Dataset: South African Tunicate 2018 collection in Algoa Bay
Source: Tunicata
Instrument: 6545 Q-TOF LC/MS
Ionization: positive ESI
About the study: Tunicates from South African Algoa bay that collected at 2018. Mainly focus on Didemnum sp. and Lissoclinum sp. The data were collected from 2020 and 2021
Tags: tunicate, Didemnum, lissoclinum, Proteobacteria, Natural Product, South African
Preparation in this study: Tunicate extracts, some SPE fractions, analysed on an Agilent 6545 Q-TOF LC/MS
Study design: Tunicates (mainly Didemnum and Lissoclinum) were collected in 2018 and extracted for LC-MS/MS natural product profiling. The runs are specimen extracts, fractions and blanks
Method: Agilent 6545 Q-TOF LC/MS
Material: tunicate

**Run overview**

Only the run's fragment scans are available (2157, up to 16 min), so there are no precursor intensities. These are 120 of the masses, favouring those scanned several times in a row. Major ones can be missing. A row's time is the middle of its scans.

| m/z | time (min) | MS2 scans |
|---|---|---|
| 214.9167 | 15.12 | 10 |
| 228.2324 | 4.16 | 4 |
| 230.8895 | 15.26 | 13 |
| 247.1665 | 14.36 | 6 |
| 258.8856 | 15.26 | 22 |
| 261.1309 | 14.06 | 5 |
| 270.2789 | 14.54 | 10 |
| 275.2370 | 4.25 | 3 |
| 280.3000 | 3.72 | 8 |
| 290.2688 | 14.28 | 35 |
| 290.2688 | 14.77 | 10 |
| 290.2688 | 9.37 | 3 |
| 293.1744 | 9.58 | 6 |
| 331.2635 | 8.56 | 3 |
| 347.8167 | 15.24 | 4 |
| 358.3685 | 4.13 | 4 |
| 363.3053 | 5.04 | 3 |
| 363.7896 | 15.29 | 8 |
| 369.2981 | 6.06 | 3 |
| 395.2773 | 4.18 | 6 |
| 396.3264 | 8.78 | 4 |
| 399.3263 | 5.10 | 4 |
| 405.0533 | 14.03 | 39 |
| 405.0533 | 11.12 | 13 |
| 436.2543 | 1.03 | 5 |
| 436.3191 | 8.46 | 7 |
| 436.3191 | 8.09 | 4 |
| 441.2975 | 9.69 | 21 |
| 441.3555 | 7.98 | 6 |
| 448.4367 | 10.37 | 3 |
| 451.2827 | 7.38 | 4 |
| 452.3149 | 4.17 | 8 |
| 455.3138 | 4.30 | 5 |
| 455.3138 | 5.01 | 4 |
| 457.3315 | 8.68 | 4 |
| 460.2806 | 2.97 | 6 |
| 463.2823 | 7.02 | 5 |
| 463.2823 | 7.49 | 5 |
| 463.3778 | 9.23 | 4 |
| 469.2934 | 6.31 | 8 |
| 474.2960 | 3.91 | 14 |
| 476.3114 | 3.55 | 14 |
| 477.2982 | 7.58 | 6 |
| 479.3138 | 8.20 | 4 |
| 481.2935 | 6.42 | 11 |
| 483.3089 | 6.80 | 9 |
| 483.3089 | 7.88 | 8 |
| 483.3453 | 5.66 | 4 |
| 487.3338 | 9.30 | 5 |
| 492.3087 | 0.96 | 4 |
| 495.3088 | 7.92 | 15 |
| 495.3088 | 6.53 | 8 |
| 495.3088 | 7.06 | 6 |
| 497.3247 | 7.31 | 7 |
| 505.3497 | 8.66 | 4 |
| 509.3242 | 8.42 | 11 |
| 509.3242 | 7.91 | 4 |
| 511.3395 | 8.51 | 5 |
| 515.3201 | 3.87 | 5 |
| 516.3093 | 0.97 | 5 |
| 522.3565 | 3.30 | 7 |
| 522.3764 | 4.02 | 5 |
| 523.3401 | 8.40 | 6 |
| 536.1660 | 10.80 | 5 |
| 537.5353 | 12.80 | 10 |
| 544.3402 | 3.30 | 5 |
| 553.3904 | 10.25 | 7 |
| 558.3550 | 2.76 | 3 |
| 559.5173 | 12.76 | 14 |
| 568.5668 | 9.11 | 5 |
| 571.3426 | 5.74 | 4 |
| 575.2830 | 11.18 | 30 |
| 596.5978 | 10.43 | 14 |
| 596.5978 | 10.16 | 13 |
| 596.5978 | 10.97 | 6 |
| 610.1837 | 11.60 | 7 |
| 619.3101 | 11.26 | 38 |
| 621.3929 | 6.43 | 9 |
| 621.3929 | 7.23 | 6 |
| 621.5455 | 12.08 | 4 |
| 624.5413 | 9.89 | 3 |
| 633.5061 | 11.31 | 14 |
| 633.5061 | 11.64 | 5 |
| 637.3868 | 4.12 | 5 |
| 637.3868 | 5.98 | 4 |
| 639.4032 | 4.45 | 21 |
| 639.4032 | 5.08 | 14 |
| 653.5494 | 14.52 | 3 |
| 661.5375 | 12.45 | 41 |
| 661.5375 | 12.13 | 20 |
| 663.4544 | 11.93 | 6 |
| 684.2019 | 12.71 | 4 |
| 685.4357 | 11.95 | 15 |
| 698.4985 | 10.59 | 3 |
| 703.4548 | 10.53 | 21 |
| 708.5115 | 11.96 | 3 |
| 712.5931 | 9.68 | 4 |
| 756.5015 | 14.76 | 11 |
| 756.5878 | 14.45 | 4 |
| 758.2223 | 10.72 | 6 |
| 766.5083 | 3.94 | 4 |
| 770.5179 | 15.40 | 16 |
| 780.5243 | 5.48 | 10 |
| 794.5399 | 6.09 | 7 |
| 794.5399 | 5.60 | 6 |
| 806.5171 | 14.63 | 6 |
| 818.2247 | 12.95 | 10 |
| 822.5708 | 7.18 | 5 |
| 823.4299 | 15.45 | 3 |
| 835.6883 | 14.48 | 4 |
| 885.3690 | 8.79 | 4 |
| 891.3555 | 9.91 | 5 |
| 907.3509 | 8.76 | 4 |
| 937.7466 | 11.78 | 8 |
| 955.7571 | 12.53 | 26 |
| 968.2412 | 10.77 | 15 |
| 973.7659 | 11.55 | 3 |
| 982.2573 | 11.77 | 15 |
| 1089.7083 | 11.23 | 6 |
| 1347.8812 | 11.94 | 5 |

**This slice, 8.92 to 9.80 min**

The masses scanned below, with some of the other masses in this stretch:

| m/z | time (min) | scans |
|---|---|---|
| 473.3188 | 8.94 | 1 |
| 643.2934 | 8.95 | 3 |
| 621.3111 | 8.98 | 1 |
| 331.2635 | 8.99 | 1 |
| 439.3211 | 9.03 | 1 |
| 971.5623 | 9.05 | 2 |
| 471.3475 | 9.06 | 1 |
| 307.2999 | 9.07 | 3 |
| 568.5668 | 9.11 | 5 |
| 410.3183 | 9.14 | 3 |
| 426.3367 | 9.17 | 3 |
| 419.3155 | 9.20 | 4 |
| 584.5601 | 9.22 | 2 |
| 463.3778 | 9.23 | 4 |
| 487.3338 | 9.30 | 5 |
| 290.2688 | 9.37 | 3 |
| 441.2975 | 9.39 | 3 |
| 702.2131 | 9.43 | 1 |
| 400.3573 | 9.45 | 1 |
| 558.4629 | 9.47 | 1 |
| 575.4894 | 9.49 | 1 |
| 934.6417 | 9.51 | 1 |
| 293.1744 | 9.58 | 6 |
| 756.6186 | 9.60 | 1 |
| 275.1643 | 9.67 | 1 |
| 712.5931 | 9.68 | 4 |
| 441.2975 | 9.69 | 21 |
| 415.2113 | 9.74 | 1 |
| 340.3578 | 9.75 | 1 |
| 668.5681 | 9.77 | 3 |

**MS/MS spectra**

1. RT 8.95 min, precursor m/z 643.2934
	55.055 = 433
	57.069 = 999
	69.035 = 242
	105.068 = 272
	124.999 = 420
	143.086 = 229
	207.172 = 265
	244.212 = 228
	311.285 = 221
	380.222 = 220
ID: Likely formula C33H50O7P2 ([M+Na]+, ion C33H50NaO7P2+). This ion alone may not settle the call. (p = 0.83).
Assigned peaks: m/z 207.172 C12H24NaO+ | m/z 57.069 C4H9+

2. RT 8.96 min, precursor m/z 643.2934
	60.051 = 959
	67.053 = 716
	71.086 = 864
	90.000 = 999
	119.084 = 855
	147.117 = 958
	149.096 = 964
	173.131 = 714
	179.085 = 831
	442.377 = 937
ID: Tentative composition C33H50NaO7P2+. This ion alone may not settle the call. (p = 0.68).
Assigned peaks: m/z 179.085 C14H11+ | m/z 173.131 C13H17+ | m/z 149.096 C10H13O+ | m/z 147.117 C11H15+ | m/z 119.084 C9H11+ | m/z 71.086 C5H11+

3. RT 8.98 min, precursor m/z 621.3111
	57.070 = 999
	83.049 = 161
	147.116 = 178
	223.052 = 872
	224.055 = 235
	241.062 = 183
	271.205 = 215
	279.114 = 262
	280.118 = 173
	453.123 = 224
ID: Elutes with scan 1, and the two masses fit one molecule, C33H50O7P2, as [M+Na]+ there and [M+H]+ here. The ion is then C33H51O7P2+.
Assigned peaks: m/z 453.123 C21H27O7P2+ | m/z 279.114 C15H20O3P+ | m/z 271.205 C19H27O+ | m/z 241.062 C11H14O4P+ | m/z 223.052 C11H12O3P+ | m/z 147.116 C11H15+ | m/z 83.049 C5H7O+ | m/z 57.070 C4H9+

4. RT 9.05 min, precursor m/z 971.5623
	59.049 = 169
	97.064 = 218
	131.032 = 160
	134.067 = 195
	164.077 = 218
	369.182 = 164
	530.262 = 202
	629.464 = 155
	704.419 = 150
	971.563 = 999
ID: Small ions: 59.049 C3H7O+.

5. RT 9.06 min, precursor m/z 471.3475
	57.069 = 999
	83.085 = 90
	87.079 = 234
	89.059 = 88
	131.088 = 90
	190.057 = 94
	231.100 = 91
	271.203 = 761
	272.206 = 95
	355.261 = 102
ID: Likely formula C30H46O4 ([M+H]+, ion C30H47O4+). (p = 0.70).
Assigned peaks: m/z 355.261 C24H35O2+ | m/z 87.079 C5H11O+ | m/z 83.085 C6H11+ | m/z 57.069 C4H9+

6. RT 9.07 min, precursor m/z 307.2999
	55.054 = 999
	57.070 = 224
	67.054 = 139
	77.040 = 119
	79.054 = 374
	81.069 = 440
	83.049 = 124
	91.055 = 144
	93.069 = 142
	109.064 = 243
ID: Likely formula C21H38O ([M+H]+, ion C21H39O+). (p = 0.83).
Assigned peaks: m/z 109.064 C7H9O+ | m/z 93.069 C7H9+ | m/z 91.055 C7H7+ | m/z 83.049 C5H7O+ | m/z 81.069 C6H9+ | m/z 79.054 C6H7+ | m/z 67.054 C5H7+ | m/z 57.070 C4H9+ | m/z 55.054 C4H7+

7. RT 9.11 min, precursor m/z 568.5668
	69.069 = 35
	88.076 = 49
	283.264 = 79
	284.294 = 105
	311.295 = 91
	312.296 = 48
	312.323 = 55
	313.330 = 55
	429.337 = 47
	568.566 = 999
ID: Tentative composition C36H74NO3+.

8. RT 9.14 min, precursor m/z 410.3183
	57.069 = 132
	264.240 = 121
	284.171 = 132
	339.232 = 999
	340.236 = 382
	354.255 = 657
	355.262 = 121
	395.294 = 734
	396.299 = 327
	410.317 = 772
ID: Precursor loses C4H8 to 354.255. Small ions: 57.069 C4H9+.

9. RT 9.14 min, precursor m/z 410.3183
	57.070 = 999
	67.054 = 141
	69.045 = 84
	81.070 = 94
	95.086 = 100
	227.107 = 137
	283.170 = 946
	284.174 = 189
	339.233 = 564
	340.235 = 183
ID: Small ions: 81.070 C6H9+, 69.045 C3H5N2+, 67.054 C5H7+, 57.070 C4H9+. Candidate ion formulas, none certain: C24H45NO2P+, score 0.11.

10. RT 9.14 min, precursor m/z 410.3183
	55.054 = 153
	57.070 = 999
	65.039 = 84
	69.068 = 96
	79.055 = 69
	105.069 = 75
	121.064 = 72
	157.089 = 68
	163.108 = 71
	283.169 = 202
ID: Small ions: 105.069 C8H9+, 79.055 C6H7+, 57.070 C4H9+, 55.054 C4H7+. Candidate ion formulas, none certain: C24H45NO2P+, score 0.11.

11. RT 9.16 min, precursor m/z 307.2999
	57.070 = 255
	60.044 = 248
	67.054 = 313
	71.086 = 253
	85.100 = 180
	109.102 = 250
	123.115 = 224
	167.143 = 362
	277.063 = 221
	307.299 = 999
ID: Tentative composition C21H39O+.

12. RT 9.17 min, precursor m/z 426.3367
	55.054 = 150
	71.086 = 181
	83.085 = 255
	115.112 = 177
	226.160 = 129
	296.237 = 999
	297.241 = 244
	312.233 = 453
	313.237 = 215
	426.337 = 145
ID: Tentative composition C28H44NO2+. (p = 0.84).
Assigned peaks: m/z 426.337 C28H44NO2+ (precursor) | m/z 296.237 C21H30N+ | m/z 115.112 C7H15O+ | m/z 83.085 C6H11+ | m/z 71.086 C5H11+ | m/z 55.054 C4H7+

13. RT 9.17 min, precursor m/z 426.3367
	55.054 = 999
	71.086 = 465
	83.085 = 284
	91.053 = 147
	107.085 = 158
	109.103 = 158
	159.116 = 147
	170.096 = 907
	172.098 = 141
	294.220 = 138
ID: Tentative composition C28H44NO2+. (p = 0.84).
Assigned peaks: m/z 294.220 C21H28N+ | m/z 170.096 C12H12N+ | m/z 159.116 C12H15+ | m/z 107.085 C8H11+ | m/z 83.085 C6H11+ | m/z 71.086 C5H11+ | m/z 55.054 C4H7+

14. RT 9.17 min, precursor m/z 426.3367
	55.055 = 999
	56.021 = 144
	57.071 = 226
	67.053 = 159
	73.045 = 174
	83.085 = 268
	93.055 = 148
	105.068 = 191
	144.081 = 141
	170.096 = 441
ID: Tentative composition C28H44NO2+. (p = 0.87).
Assigned peaks: m/z 170.096 C12H12N+ | m/z 144.081 C10H10N+ | m/z 83.085 C6H11+ | m/z 57.071 C4H9+ | m/z 55.055 C4H7+

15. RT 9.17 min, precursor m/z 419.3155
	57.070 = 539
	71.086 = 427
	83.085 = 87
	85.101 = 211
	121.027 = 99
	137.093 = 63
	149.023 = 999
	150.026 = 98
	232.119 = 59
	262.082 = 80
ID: Candidate ion formulas, none certain: C26H43O4+, score 0.81. If C26H43O4+: peaks explained: 149.023 C8H5O3+, 121.027 C7H5O2+, 85.101 C6H13+, 83.085 C6H11+, 71.086 C5H11+, 57.070 C4H9+. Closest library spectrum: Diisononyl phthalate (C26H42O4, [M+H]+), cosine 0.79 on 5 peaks; too weak to name it.

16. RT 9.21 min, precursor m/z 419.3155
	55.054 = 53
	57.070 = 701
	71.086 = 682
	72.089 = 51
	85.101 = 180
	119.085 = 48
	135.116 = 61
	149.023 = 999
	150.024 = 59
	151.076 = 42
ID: Candidate ion formulas, none certain: C26H43O4+, score 0.83. If C26H43O4+: fragment formulas: 151.076 C9H11O2+, 149.023 C8H5O3+, 135.116 C10H15+, 119.085 C9H11+, 85.101 C6H13+, 71.086 C5H11+, 57.070 C4H9+, 55.054 C4H7+. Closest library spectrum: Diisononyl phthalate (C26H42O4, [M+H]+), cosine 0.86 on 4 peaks; too weak to name it.

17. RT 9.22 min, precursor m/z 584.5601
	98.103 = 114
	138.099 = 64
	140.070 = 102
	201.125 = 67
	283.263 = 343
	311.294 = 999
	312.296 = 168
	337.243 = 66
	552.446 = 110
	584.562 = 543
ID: Likely formula C36H70O4 ([M+NH4]+, ion C36H74NO4+). (p = 0.70). Class: Fatty Acyls.
Structure candidates for C36H70O4 [M+NH4]+, most likely first: 2-hexadecanoyloxyethyl octadecanoate, CCCCCCCCCCCCCCCCCC(=O)OCCOC(=O)CCCCCCCCCCCCCCC: 9% | 3-hexadecanoyloxybutyl hexadecanoate, CCCCCCCCCCCCCCCC(=O)OCCC(C)OC(=O)CCCCCCCCCCCCCCC: 5% | ethyl 12-hexadecanoyloxyoctadecanoate, CCCCCCCCCCCCCCCC(=O)OC(CCCCCC)CCCCCCCCCCC(=O)OCC: 4% | dipentadecan-7-yl hexanedioate, CCCCCCCCC(CCCCCC)OC(=O)CCCCC(=O)OC(CCCCCC)CCCCCCCC: 3% | 2-ethylhexyl 12-decanoyloxyoctadecanoate, CCCCCCCCCC(=O)OC(CCCCCC)CCCCCCCCCCC(=O)OCC(CC)CCCC: 3% | other: 76%
Assigned peaks: m/z 584.562 C36H74NO4+ (precursor) | m/z 311.294 C20H39O2+ | m/z 283.263 C18H35O2+

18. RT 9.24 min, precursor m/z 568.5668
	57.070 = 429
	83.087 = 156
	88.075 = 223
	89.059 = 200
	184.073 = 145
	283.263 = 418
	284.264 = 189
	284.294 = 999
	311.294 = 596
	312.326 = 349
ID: Ion formula C36H74NO3+; adduct and structure open. (p = 0.93).
Assigned peaks: m/z 312.326 C20H42NO+ | m/z 311.294 C20H39O2+ | m/z 284.294 C18H38NO+ | m/z 283.263 C18H35O2+ | m/z 88.075 C4H10NO+ | m/z 57.070 C4H9+

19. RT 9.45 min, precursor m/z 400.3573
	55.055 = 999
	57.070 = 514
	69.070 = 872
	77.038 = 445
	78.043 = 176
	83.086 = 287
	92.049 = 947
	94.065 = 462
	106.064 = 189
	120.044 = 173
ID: Tentative composition C27H46NO+. (p = 0.75).
Structure candidates for C27H45NO [M+H]+, most likely first: CC(C)CCCC(C)C1CCC2C3CC(=O)NC45CC4CCC5(C)C3CCC12C: 15% | CC(C)CCCC(C)C1CCC2C3CC=C4CC(=NO)CCC4(C)C3CCC12C: 7% | CC(C)CCCC(C)C1CCC2C3C(=NO)CC4C=CCCC4(C)C3CCC12C (in silico): 5% | CC(C)CCCC(C)C1CCC2C3CCC4CC=CC(=NO)C4(C)C3CCC12C: 5% | CC(C)CCCC(C)C1CCC2C3CC(=NO)C4=CCCCC4(C)C3CCC12C: 3% | other: 65%
Assigned peaks: m/z 120.044 C7H6NO+ | m/z 106.064 C7H8N+ | m/z 94.065 C6H8N+ | m/z 92.049 C6H6N+ | m/z 83.086 C6H11+ | m/z 77.038 C6H5+ | m/z 69.070 C5H9+ | m/z 57.070 C4H9+ | m/z 55.055 C4H7+

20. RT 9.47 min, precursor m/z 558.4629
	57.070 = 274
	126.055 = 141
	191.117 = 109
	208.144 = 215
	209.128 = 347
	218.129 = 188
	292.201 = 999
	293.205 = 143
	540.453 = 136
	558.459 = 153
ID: Tentative composition C34H60N3O3+. (p = 0.51).
Assigned peaks: m/z 558.459 C34H60N3O3+ (precursor) | m/z 540.453 C34H58N3O2+ | m/z 292.201 C16H26N3O2+ | m/z 218.129 C12H16N3O+ | m/z 209.128 C11H17N2O2+ | m/z 208.144 C11H18N3O+ | m/z 191.117 C11H15N2O+ | m/z 126.055 C6H8NO2+ | m/z 57.070 C4H9+

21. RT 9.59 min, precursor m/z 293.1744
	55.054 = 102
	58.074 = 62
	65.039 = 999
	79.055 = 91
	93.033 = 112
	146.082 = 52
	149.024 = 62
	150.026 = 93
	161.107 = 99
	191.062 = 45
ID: Likely formula C17H24O4 ([M+H]+, ion C17H25O4+). (p = 0.93). Class: Benzene and substituted derivatives. This scan alone may not settle the call.
Structure candidates for C17H24O4 [M+H]+, most likely first: monoisononyl phthalate, CC(C)CCCCCCOC(=O)c1ccccc1C(=O)O: 11% | 2-nonoxycarbonylbenzoic acid, CCCCCCCCCOC(=O)c1ccccc1C(=O)O: 7% | other: 82%
Assigned peaks: m/z 149.024 C8H5O3+ | m/z 93.033 C6H5O+ | m/z 79.055 C6H7+ | m/z 65.039 C5H5+ | m/z 55.054 C4H7+

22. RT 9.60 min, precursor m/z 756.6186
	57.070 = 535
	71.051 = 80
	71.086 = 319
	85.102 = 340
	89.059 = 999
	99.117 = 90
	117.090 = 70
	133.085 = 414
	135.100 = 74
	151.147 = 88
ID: Likely formula C40H82O11 ([M+NH4]+, ion C40H86NO11+). (p = 0.95). Class: Organooxygen compounds.
Structure candidates for C40H82O11 [M+NH4]+, most likely first: CCCCCCCCCCCCCCCCCCCCOCCOCCOCCOCCOCCOCCOCCOCCOCCOCCO (in silico): 15% | CC(C)CCCC(C)CCCC(C)CCCC(C)CCOCCOCCOCCOCCOCCOCCOCCOCCOCCOCCO: 12% | CCCCCCCCCCCCCCCCCCOCCOCCOCCOCCOCCOCCOCCOCCOCCOCCOCC: 5% | CCCCCCCCCCOCCOCCOCCOCCOCCOCCOCCOCCOCCOCCOCCCCCCCCCC: 3% | other: 65%
Assigned peaks: m/z 151.147 C11H19+ | m/z 135.100 C6H15O3+ | m/z 117.090 C6H13O2+ | m/z 99.117 C7H15+ | m/z 85.102 C6H13+ | m/z 71.086 C5H11+ | m/z 57.070 C4H9+

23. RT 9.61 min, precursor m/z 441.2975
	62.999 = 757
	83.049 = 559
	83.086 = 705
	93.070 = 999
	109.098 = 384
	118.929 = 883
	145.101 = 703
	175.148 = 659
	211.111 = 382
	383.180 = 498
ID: Likely formula C26H42O4 ([M+Na]+, ion C26H42NaO4+). (p = 0.79). Class: Benzene and substituted derivatives. This scan alone may not settle the call.
Structure candidates for C26H42O4 [M+Na]+, most likely first: Diisononyl phthalate, CC(C)CCCCCCOC(=O)c1ccccc1C(=O)OCCCCCCC(C)C: 35% | bis(2-ethylheptyl) benzene-1,2-dicarboxylate, CCCCCC(CC)COC(=O)c1ccccc1C(=O)OCC(CC)CCCCC: 6% | Bis(3,5,5-trimethylhexyl) phthalate, CC(CCOC(=O)c1ccccc1C(=O)OCCC(C)CC(C)(C)C)CC(C)(C)C: 6% | other: 53%
Assigned peaks: m/z 211.111 C15H15O+ | m/z 175.148 C13H19+ | m/z 145.101 C11H13+ | m/z 93.070 C7H9+ | m/z 83.086 C6H11+ | m/z 83.049 C5H7O+

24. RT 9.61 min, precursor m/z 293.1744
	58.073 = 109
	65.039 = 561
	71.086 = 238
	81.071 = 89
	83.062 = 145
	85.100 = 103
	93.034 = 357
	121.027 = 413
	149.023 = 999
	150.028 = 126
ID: Likely formula C17H24O4 ([M+H]+, ion C17H25O4+). (p = 0.94). Class: Benzene and substituted derivatives.
Structure candidates for C17H24O4 [M+H]+, most likely first: monoisononyl phthalate, CC(C)CCCCCCOC(=O)c1ccccc1C(=O)O: 12% | 2-nonoxycarbonylbenzoic acid, CCCCCCCCCOC(=O)c1ccccc1C(=O)O: 8% | other: 80%
Assigned peaks: m/z 149.023 C8H5O3+ | m/z 121.027 C7H5O2+ | m/z 93.034 C6H5O+ | m/z 85.100 C6H13+ | m/z 71.086 C5H11+ | m/z 65.039 C5H5+

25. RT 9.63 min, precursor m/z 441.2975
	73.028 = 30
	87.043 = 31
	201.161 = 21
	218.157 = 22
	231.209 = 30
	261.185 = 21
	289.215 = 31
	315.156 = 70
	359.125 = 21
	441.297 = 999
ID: Tentative composition C26H42NaO4+. (p = 0.87). Class: Benzene and substituted derivatives.
Structure candidates for C26H42O4 [M+Na]+, most likely first: Diisononyl phthalate, CC(C)CCCCCCOC(=O)c1ccccc1C(=O)OCCCCCCC(C)C: 25% | Bis(3,5,5-trimethylhexyl) phthalate, CC(CCOC(=O)c1ccccc1C(=O)OCCC(C)CC(C)(C)C)CC(C)(C)C: 8% | bis(2-ethylheptyl) benzene-1,2-dicarboxylate, CCCCCC(CC)COC(=O)c1ccccc1C(=O)OCC(CC)CCCCC: 6% | other: 61%
Assigned peaks: m/z 441.297 C26H42NaO4+ (precursor) | m/z 315.156 C17H24NaO4+ | m/z 289.215 C19H29O2+ | m/z 261.185 C17H25O2+ | m/z 87.043 C4H7O2+ | m/z 73.028 C3H5O2+

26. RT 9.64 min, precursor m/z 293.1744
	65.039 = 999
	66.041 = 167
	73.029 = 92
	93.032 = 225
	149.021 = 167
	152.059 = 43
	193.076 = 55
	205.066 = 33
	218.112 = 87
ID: Likely formula C17H24O4 ([M+H]+, ion C17H25O4+). This scan alone may not settle the call. (p = 0.90).
Structure candidates for C17H24O4 [M+H]+, most likely first: monoisononyl phthalate, CC(C)CCCCCCOC(=O)c1ccccc1C(=O)O: 16% | 2-nonoxycarbonylbenzoic acid, CCCCCCCCCOC(=O)c1ccccc1C(=O)O: 12% | 1-O-butyl 2-O-pentyl benzene-1,2-dicarboxylate, CCCCCOC(=O)c1ccccc1C(=O)OCCCC: 3% | other: 69%
Assigned peaks: m/z 73.029 C3H5O2+ | m/z 65.039 C5H5+

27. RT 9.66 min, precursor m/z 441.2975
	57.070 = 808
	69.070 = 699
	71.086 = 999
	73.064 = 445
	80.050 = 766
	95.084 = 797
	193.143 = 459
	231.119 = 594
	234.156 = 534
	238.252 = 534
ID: Ion formula C26H42NaO4+; adduct and structure open. This scan alone may not settle the call.

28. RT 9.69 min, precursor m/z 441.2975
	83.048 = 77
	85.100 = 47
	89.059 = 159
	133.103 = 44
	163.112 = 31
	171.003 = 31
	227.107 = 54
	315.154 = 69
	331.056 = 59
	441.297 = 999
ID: Ion formula C26H42NaO4+; adduct and structure open. This scan alone may not settle the call. (p = 0.95).
Structure candidates for C26H42O4 [M+Na]+, most likely first: Diisononyl phthalate, CC(C)CCCCCCOC(=O)c1ccccc1C(=O)OCCCCCCC(C)C: 23% | bis(2-methyloctyl) benzene-1,2-dicarboxylate, CCCCCCC(C)COC(=O)c1ccccc1C(=O)OCC(C)CCCCCC: 7% | bis(2,5-dimethylheptyl) benzene-1,2-dicarboxylate, CCC(C)CCC(C)COC(=O)c1ccccc1C(=O)OCC(C)CCC(C)CC: 5% | CCC(C)CCCCCOC(=O)c1ccccc1C(=O)OCC(C)CCC(C)CC: 5% | Bis(3,5,5-trimethylhexyl) phthalate, CC(CCOC(=O)c1ccccc1C(=O)OCCC(C)CC(C)(C)C)CC(C)(C)C: 5% | other: 55%
Assigned peaks: m/z 441.297 C26H42NaO4+ (precursor) | m/z 315.154 C17H24NaO4+ | m/z 227.107 C15H15O2+ | m/z 83.048 C5H7O+

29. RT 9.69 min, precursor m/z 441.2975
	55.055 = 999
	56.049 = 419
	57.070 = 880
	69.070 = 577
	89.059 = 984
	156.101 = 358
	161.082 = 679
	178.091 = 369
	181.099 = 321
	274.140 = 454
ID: Ion formula C26H42NaO4+; adduct and structure open. This scan alone may not settle the call.

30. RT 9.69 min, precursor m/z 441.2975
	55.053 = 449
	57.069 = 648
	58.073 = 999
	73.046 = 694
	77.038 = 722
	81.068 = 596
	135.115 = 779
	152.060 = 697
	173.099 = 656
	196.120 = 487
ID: Tentative composition C26H42NaO4+.

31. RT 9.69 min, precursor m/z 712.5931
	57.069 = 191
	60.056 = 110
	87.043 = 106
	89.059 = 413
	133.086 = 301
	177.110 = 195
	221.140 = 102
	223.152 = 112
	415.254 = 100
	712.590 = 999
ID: Tentative composition C38H82NO10+. (p = 0.75). Class: Organooxygen compounds.
Assigned peaks: m/z 712.590 C38H82NO10+ (precursor) | m/z 415.254 C18H39O10+ | m/z 87.043 C4H7O2+ | m/z 57.069 C4H9+

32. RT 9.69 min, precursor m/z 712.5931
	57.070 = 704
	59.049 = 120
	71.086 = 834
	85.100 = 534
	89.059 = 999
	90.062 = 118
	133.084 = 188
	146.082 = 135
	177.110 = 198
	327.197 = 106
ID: Likely formula C38H78O10 ([M+NH4]+, ion C38H82NO10+). (p = 0.75). Class: Organooxygen compounds.
Assigned peaks: m/z 85.100 C6H13+ | m/z 71.086 C5H11+ | m/z 59.049 C3H7O+ | m/z 57.070 C4H9+

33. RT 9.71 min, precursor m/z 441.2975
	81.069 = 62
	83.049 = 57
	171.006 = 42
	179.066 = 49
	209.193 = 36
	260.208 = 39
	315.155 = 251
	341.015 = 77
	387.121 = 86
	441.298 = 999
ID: Tentative composition C26H42NaO4+.

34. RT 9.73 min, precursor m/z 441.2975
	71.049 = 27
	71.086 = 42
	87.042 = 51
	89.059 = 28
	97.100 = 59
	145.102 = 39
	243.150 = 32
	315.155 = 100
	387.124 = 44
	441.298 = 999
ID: Likely formula C26H42O4 ([M+Na]+, ion C26H42NaO4+). (p = 0.80). Class: Benzene and substituted derivatives.
Structure candidates for C26H42O4 [M+Na]+, most likely first: Diisononyl phthalate, CC(C)CCCCCCOC(=O)c1ccccc1C(=O)OCCCCCCC(C)C: 34% | Bis(3,5,5-trimethylhexyl) phthalate, CC(CCOC(=O)c1ccccc1C(=O)OCCC(C)CC(C)(C)C)CC(C)(C)C: 8% | CCCCC(CC)CCOC(=O)c1ccccc1C(=O)OCC(C)CCC(C)CC: 6% | bis(2-ethylheptyl) benzene-1,2-dicarboxylate, CCCCCC(CC)COC(=O)c1ccccc1C(=O)OCC(CC)CCCCC: 5% | CCCCC(C)CCCOC(=O)c1ccccc1C(=O)OCCCCCCC(C)C: 3% | other: 44%
Assigned peaks: m/z 441.298 C26H42NaO4+ (precursor) | m/z 315.155 C17H24NaO4+ | m/z 145.102 C11H13+ | m/z 97.100 C7H13+ | m/z 71.049 C4H7O+

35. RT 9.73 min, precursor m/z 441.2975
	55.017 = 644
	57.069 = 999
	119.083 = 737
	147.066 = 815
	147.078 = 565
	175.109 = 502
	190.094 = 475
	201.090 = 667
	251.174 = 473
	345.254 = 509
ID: Likely formula C26H42O4 ([M+Na]+, ion C26H42NaO4+). (p = 0.72). Class: Benzene and substituted derivatives. This scan alone may not settle the call.
Assigned peaks: m/z 201.090 C13H13O2+ | m/z 175.109 C10H16NaO+ | m/z 147.078 C8H12NaO+ | m/z 147.066 C6H11O4+ | m/z 57.069 C4H9+ | m/z 55.017 C3H3O+

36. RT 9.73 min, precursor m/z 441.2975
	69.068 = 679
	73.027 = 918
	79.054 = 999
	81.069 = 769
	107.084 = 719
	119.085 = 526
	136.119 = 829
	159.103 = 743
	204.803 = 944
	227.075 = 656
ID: Tentative composition C26H42NaO4+. This scan alone may not settle the call.

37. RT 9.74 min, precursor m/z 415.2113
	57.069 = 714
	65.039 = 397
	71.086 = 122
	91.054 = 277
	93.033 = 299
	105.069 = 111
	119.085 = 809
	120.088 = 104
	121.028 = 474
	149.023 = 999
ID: Ion formula C24H31O6+; adduct and structure open. This scan alone may not settle the call. (p = 0.92).
Structure candidates, most likely first: Schizandrin, COc1cc2c(c(OC)c1OC)-c1c(cc(OC)c(OC)c1OC)CC(C)(O)C(C)C2 as [M+H-H2O]+: 12% | CCc1ccc(C2OC3COC(c4ccc(CC)cc4)OC3C(C(O)CO)O2)cc1 as [M+H]+: 3% | other: 85%
Assigned peaks: m/z 149.023 C8H5O3+ | m/z 121.028 C7H5O2+ | m/z 119.085 C9H11+ | m/z 105.069 C8H9+ | m/z 93.033 C6H5O+ | m/z 91.054 C7H7+ | m/z 71.086 C5H11+ | m/z 65.039 C5H5+ | m/z 57.069 C4H9+

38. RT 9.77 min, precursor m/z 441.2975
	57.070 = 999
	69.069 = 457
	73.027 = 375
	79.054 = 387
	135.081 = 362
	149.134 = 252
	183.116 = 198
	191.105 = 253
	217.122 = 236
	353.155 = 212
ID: [M+Na]+ of C26H42O4; a weak lead is Diisononyl phthalate, CC(C)CCCCCCOC(=O)c1ccccc1C(=O)OCCCCCCC(C)C or something close to it. (p = 0.57). Class: Benzene and substituted derivatives. This scan alone may not settle the call.
Structure candidates for C26H42O4 [M+Na]+, most likely first: Diisononyl phthalate, CC(C)CCCCCCOC(=O)c1ccccc1C(=O)OCCCCCCC(C)C: 36% | Bis(3,5,5-trimethylhexyl) phthalate, CC(CCOC(=O)c1ccccc1C(=O)OCCC(C)CC(C)(C)C)CC(C)(C)C: 5% | bis(2-ethylheptyl) benzene-1,2-dicarboxylate, CCCCCC(CC)COC(=O)c1ccccc1C(=O)OCC(CC)CCCCC: 5% | other: 54%
Assigned peaks: m/z 217.122 C14H17O2+ | m/z 191.105 C12H15O2+ | m/z 183.116 C14H15+ | m/z 79.054 C6H7+ | m/z 73.027 C3H5O2+ | m/z 57.070 C4H9+

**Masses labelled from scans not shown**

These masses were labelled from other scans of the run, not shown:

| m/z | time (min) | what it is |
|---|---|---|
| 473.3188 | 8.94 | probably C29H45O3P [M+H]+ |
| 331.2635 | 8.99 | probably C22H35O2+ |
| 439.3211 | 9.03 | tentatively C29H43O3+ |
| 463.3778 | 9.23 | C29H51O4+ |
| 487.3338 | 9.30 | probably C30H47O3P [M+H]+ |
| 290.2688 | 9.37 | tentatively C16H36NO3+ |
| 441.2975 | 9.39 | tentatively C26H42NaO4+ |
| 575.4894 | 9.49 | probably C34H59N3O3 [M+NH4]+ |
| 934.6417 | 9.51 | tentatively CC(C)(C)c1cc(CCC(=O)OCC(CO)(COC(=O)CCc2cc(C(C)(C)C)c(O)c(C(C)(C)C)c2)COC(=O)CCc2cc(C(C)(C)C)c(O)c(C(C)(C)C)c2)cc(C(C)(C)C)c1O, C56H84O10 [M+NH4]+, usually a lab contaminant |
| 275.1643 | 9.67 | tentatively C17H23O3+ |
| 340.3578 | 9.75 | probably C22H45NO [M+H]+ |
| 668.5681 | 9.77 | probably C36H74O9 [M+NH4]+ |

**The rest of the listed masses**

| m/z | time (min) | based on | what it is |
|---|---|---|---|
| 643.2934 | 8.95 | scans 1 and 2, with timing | probably [M+Na]+ of the molecule that gives 621.3111 (C33H50O7P2) |
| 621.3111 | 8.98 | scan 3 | probably C33H50O7P2 [M+H]+ |
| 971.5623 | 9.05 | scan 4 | not assigned |
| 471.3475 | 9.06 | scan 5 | probably C30H46O4 [M+H]+ |
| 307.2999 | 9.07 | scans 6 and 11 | probably C21H38O [M+H]+ |
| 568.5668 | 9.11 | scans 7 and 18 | tentatively C36H74NO3+ |
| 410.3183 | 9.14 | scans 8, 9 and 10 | not assigned |
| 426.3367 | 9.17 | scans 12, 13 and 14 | tentatively C28H44NO2+ |
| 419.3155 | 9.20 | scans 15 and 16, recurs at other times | not assigned (perhaps background, or a peak's tail) |
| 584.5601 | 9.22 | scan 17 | probably C36H70O4 [M+NH4]+ |
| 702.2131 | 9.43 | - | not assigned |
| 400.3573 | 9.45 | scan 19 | tentatively C27H46NO+ |
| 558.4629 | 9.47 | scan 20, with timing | probably [M+H]+ of the molecule that gives 575.4894 (C34H59N3O3) |
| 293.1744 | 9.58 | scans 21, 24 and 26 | probably C17H24O4 [M+H]+ |
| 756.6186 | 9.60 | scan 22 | probably C40H82O11 [M+NH4]+ |
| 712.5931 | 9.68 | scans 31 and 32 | probably C38H78O10 [M+NH4]+ |
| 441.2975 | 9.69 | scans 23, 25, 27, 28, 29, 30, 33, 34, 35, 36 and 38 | tentatively Diisononyl phthalate or an isomer, C26H42O4 [M+Na]+, usually a lab contaminant |
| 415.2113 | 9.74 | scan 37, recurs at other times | probably C24H31O6+ (perhaps background, or a peak's tail) |

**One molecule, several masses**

- At 8.98 min, 2 masses probably come from one molecule, C33H50O7P2: 621.3111 [M+H]+ and 643.2934 [M+Na]+.
- At 9.49 min, 2 masses probably come from one molecule, C34H59N3O3: 575.4894 [M+NH4]+ and 558.4629 [M+H]+.